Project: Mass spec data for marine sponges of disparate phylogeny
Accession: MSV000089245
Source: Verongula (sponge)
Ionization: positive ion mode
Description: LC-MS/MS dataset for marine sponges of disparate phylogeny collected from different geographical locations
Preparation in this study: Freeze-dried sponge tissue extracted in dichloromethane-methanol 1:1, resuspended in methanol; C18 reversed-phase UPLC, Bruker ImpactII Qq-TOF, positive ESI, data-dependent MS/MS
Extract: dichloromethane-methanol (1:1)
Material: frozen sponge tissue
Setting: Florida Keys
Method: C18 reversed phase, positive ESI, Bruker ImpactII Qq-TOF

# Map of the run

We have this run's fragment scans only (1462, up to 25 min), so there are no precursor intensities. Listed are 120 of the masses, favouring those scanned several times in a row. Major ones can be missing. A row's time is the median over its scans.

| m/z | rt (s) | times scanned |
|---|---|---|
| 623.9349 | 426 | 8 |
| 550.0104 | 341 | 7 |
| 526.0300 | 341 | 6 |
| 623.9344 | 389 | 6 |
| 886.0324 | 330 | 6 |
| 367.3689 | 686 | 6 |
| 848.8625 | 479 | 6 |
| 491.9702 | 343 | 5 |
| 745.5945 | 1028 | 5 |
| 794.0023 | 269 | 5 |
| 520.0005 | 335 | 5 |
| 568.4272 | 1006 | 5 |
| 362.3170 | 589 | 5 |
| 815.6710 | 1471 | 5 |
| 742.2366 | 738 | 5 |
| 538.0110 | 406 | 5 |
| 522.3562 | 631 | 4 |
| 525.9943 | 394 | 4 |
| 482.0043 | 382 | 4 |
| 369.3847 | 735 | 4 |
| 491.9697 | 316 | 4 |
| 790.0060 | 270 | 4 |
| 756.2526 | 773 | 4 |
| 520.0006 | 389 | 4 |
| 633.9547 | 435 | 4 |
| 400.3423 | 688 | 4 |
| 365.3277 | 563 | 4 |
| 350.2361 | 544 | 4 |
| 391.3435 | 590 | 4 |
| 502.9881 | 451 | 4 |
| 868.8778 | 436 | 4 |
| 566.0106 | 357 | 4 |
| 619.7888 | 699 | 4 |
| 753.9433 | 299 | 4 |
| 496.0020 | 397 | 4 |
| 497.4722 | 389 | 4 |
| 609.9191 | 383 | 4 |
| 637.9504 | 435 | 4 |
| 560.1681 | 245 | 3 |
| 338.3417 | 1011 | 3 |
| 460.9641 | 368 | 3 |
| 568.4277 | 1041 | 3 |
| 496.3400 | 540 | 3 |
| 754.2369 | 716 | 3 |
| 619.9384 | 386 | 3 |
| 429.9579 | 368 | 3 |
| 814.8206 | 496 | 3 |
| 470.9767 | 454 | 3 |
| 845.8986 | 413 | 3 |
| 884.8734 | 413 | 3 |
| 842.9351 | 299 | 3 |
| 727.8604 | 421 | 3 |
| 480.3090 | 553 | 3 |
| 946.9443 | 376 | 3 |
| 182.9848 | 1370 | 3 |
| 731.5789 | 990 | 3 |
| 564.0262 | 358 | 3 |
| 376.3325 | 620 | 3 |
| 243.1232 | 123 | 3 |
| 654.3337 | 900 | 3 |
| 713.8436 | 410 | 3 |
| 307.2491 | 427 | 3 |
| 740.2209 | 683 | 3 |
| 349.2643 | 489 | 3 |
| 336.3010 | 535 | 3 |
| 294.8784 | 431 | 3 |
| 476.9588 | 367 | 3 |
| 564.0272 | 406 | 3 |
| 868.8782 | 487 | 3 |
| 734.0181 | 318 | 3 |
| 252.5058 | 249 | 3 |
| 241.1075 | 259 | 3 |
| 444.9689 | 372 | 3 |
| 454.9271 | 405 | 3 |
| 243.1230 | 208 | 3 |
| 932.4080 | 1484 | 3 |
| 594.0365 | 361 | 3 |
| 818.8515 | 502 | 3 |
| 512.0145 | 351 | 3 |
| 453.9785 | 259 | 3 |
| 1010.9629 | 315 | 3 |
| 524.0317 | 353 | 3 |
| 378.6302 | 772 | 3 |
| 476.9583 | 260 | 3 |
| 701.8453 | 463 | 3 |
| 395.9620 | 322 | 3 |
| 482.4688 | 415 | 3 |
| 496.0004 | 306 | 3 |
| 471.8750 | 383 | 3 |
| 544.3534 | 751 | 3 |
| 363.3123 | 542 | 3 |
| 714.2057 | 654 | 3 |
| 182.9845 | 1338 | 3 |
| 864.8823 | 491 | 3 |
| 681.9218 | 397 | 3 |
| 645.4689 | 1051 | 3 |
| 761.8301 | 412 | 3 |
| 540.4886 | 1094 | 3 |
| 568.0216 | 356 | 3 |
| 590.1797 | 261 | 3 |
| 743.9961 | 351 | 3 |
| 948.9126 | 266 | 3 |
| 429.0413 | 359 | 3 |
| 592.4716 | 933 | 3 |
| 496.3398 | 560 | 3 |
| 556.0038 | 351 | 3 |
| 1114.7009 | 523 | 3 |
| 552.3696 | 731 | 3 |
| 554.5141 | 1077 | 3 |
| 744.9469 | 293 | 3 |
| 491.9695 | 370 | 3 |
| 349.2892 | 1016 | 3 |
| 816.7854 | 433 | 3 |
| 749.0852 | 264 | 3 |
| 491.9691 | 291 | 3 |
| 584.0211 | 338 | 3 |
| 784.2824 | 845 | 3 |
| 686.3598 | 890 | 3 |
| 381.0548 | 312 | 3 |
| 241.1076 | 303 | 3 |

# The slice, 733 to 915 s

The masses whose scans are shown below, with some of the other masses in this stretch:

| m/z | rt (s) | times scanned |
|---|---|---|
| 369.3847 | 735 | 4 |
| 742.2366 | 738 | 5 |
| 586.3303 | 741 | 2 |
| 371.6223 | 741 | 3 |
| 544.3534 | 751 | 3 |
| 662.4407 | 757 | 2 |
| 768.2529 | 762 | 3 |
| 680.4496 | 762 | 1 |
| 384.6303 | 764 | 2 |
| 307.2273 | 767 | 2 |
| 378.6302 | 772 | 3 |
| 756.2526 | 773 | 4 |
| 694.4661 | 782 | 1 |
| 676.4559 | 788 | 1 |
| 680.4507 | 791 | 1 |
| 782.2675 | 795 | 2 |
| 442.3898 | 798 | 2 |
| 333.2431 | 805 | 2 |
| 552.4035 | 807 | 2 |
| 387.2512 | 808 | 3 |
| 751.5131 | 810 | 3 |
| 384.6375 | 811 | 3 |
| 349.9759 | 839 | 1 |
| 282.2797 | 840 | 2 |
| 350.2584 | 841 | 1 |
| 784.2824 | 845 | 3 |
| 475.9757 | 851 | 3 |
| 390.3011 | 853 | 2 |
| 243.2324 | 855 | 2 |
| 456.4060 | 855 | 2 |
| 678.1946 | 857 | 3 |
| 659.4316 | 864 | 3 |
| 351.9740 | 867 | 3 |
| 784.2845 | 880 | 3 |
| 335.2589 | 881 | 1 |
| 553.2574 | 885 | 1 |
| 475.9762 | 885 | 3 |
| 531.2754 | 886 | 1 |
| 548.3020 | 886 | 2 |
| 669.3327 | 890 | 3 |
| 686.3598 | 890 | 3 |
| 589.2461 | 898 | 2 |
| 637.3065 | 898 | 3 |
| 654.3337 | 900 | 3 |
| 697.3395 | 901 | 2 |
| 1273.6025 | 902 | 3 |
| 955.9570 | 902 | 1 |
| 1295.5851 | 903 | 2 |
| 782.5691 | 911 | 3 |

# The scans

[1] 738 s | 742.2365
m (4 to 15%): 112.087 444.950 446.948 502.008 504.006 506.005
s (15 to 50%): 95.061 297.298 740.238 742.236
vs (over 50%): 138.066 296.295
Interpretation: By mass alone: 138.066 C6H8N3O+, 95.061 C5H7N2+.

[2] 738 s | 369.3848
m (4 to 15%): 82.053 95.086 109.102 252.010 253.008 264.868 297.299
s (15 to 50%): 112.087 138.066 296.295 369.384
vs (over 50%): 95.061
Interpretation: C23H49N2O+; most likely C23H48N2O as [M+H]+. No structure assigned.

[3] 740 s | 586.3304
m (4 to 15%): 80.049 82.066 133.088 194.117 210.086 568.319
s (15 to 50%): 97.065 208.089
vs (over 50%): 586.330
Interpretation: Assigned ions: 568.319 C33H39FN7O+, 208.089 C10H11FN3O+, 97.065 C6H9O+, 82.066 C5H8N+. Best formula C33H40FN7O2 as [M+H]+; not identified further.

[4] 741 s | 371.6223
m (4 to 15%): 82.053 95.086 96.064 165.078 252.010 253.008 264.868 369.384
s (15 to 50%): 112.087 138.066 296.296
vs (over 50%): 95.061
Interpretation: By mass alone: 138.066 C6H8N3O+, 112.087 C5H10N3+, 95.086 C7H11+, 95.061 C5H7N2+.

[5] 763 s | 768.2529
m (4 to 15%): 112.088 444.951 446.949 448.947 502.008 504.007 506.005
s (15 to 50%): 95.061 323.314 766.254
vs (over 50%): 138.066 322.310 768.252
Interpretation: By mass alone: 138.066 C6H8N3O+, 95.061 C5H7N2+.

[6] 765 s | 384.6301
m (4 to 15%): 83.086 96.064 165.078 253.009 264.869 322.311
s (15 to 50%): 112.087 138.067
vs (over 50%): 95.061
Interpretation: By mass alone: 138.067 C6H8N3O+, 112.087 C5H10N3+, 95.061 C5H7N2+.

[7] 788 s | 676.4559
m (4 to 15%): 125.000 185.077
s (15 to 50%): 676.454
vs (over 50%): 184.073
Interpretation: Assigned product ions: 184.073 C5H15NO4P+, 125.000 C2H6O4P+. Best ion formula, uncertain: C35H67NO9P+.

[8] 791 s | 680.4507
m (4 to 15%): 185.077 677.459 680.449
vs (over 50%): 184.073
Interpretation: Tentatively the lipid PS 28:0 (C34H66NO10P, [M+H]+). Estimated probability 0.68.

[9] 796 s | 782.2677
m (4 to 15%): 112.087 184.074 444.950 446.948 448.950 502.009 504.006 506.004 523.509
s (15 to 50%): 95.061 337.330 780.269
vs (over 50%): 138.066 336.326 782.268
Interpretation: By mass alone: 138.066 C6H8N3O+, 112.087 C5H10N3+, 95.061 C5H7N2+.

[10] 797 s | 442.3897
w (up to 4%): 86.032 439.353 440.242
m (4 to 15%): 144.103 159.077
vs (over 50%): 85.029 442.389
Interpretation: Assigned product ions: 144.103 C7H14NO2+, 85.029 C4H5O2+. Ion formula C26H52NO4+; adduct and structure open. Estimated probability 1.00. Class: Fatty Acyls.

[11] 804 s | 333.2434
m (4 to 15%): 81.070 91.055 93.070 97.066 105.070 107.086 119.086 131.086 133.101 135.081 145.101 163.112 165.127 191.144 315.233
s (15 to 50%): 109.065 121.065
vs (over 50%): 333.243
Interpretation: Peaks explained: 315.233 C21H31O2+, 165.127 C11H17O+, 163.112 C11H15O+, 121.065 C8H9O+, 109.065 C7H9O+, 93.070 C7H9+. C21H33O3+; most likely C21H32O3 as [M+H]+. No structure assigned. Estimated probability 0.73.

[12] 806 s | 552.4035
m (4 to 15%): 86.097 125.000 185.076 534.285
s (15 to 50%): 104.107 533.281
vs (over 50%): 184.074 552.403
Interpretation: Fragment formulas: 184.074 C5H15NO4P+, 104.107 C5H14NO+, 86.097 C5H12N+. LPC 20:0, C28H58NO7P, [M+H]+; lysophosphatidylcholine by its class-specific fragments.

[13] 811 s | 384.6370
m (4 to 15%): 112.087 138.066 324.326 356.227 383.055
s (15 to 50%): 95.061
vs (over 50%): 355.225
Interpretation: By mass alone: 138.066 C6H8N3O+, 95.061 C5H7N2+.

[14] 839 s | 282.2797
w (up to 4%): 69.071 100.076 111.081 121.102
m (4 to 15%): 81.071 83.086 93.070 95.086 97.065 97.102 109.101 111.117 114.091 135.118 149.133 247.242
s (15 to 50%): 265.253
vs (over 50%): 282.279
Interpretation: The precursor loses H3N (ammonia) to 265.253. C18H35NO, seen as [M+H]+: FA 18:1 amide. Compound class: fatty acid amide.

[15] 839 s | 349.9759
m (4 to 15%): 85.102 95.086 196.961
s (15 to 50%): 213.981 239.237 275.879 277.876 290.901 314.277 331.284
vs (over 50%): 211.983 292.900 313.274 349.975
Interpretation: Fragments: 290.901 C9H9Br2O+, 95.086 C7H11+, 85.102 C6H13+. Best ion formula, uncertain: C12H18Br2NO+. Some main peaks are unassigned, so the spectrum may be mixed.

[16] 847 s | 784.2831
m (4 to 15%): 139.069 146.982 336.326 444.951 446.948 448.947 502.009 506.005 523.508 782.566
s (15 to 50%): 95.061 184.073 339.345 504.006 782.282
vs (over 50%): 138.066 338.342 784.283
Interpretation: By mass alone: 138.066 C6H8N3O+, 95.061 C5H7N2+.

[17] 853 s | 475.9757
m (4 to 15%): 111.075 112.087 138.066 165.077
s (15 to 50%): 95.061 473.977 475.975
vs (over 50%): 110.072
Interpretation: By mass alone: 138.066 C6H8N3O+, 112.087 C5H10N3+, 110.072 C5H8N3+, 95.061 C5H7N2+. Commonly read as 110.072 (histidine immonium), though other structures fit.

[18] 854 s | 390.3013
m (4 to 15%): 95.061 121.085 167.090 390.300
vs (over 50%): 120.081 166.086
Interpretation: Fragment formulas: 166.086 C9H12NO2+, 120.081 C8H10N+. Putatively Phe-C15:0 (C24H39NO3, [M+H]+): CCCCCCCCCCCCCCC(=O)NC(Cc1ccccc1)C(=O)O Branching and double-bond position are not determined by this spectrum.

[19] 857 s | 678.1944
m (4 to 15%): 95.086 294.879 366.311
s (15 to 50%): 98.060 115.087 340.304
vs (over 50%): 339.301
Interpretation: By mass alone: 115.087 C5H11N2O+, 98.060 C5H8NO+.

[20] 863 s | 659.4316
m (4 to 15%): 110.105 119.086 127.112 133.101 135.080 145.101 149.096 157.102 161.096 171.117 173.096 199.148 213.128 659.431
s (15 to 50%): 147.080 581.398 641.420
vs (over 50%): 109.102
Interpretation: Assigned product ions: 147.080 C10H11O+, 135.080 C9H11O+, 119.086 C9H11+, 109.102 C8H13+. Formula C42H58O6, ion [M+H]+. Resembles Fucoxanthin (CC(=O)OC1CC(C)(C)C(=C=CC(C)=CC=CC(C)=CC=CC=C(C)C=CC=C(C)C(=O)CC23OC2(C)CC(O)CC3(C)C)C(C)(O)C1) but not peak for peak; possibly an isomer. Class: Prenol lipids.

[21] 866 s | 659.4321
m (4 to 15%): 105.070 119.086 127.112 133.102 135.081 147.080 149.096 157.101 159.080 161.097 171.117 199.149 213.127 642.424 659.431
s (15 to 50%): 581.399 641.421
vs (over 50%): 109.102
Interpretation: Fragments: 149.096 C10H13O+, 127.112 C8H15O+, 119.086 C9H11+, 109.102 C8H13+. Tentative: Fucoxanthin (C42H58O6, [M+H]+), CC12CC(O)CC(C)(C)C1(CC(=O)C(C)=CC=CC(C)=CC=CC=C(C)C=CC=C(C)C=C=C1C(C)(C)CC(OC(C)=O)CC1(C)O)O2, or a close isomer. Belongs to Lipids and lipid-like molecules / Prenol lipids.

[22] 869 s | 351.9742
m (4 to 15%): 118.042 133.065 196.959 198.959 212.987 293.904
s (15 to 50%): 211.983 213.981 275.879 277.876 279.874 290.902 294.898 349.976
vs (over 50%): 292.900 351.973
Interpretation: Likely inorganic or metal-containing ion. Estimated probability 0.80.

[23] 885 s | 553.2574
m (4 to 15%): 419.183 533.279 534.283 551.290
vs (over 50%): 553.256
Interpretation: Best ion formula, uncertain: C33H38NaO6+. Another ion of the same compound would help confirm this.

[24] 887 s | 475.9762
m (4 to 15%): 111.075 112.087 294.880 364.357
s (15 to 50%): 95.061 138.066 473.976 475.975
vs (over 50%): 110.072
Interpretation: By mass alone: 138.066 C6H8N3O+, 112.087 C5H10N3+, 95.061 C5H7N2+.

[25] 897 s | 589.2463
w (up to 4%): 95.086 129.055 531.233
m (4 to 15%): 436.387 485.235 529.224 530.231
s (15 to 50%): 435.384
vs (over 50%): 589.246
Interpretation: Precursor loses C2H4O2 to 529.224. By mass alone: 129.055 C6H9O3+, 95.086 C7H11+.

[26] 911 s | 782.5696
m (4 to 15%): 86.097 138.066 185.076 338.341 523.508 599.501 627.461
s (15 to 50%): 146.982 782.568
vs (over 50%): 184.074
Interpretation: Best ion formula, uncertain: C42H82NNaO8P+. Estimated probability 0.87. Class: Glycerophospholipids. This scan alone may not settle the call.

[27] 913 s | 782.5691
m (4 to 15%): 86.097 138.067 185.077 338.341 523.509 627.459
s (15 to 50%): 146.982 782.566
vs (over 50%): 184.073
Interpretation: Peaks explained: 523.509 C34H67O3+, 338.341 C22H44NO+, 146.982 C2H5NaO4P+. Ion formula C42H82NNaO8P+; adduct and structure open. Estimated probability 0.95. Class: Glycerophospholipids.

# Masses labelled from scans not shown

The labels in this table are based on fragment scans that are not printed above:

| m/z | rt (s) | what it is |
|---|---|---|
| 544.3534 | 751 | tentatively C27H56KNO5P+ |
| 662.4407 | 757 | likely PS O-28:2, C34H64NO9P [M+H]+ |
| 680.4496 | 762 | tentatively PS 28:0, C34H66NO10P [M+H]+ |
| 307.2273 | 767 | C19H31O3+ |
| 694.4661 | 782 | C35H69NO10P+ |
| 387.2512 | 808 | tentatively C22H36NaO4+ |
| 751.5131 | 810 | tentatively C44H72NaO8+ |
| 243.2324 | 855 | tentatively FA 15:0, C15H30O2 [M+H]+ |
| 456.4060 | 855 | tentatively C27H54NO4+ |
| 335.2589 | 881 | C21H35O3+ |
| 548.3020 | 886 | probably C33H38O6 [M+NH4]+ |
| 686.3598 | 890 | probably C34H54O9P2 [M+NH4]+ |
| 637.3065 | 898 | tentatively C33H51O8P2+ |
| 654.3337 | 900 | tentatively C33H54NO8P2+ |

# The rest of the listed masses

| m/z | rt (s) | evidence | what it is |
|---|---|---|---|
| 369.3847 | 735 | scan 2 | probably C23H48N2O [M+H]+ |
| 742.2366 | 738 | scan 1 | not assigned |
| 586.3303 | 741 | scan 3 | probably C33H40FN7O2 [M+H]+ |
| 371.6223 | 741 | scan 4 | not assigned |
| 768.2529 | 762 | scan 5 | not assigned |
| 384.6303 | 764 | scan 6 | not assigned |
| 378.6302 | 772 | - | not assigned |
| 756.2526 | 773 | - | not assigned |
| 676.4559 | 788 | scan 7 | tentatively C35H67NO9P+ |
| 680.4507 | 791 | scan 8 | tentatively PS 28:0, C34H66NO10P [M+H]+ |
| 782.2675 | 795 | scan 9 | not assigned |
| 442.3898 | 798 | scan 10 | C26H52NO4+ |
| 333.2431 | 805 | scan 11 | probably C21H32O3 [M+H]+ |
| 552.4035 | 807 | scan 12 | LPC 20:0, C28H58NO7P [M+H]+ |
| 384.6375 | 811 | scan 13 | not assigned |
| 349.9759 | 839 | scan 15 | tentatively C12H18Br2NO+ (the spectrum may be mixed) |
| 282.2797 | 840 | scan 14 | putatively FA 18:1 amide, C18H35NO [M+H]+, usually a lab contaminant |
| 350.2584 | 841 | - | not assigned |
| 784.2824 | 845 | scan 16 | not assigned |
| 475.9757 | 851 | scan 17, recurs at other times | not assigned (perhaps background, or a peak's tail) |
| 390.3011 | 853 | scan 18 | putatively Phe-C15:0 or an isomer, C24H39NO3 [M+H]+ |
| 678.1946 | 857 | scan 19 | not assigned |
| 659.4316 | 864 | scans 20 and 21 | tentatively Fucoxanthin or an isomer, C42H58O6 [M+H]+ |
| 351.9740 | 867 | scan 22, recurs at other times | probably an inorganic or metal-containing ion (perhaps background, or a peak's tail) |
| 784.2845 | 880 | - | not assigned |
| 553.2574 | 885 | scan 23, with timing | probably [M+Na]+ of the molecule that gives 548.3020 (C33H38O6) |
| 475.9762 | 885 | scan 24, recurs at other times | not assigned (perhaps background, or a peak's tail) |
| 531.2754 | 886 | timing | probably [M+H]+ of the molecule that gives 548.3020 (C33H38O6) |
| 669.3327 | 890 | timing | probably [M+H]+ of the molecule that gives 686.3598 (C34H54O9P2) |
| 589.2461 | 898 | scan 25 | not assigned |
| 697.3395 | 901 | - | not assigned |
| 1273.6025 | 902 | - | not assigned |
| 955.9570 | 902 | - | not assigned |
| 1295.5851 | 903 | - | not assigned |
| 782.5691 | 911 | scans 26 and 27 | tentatively C42H82NNaO8P+ |

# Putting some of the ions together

- At 886 s, 3 masses probably come from one molecule, C33H38O6: 548.3020 [M+NH4]+, 531.2754 [M+H]+ and 553.2574 [M+Na]+.
- At 890 s, 2 masses probably come from one molecule, C34H54O9P2: 686.3598 [M+NH4]+ and 669.3327 [M+H]+.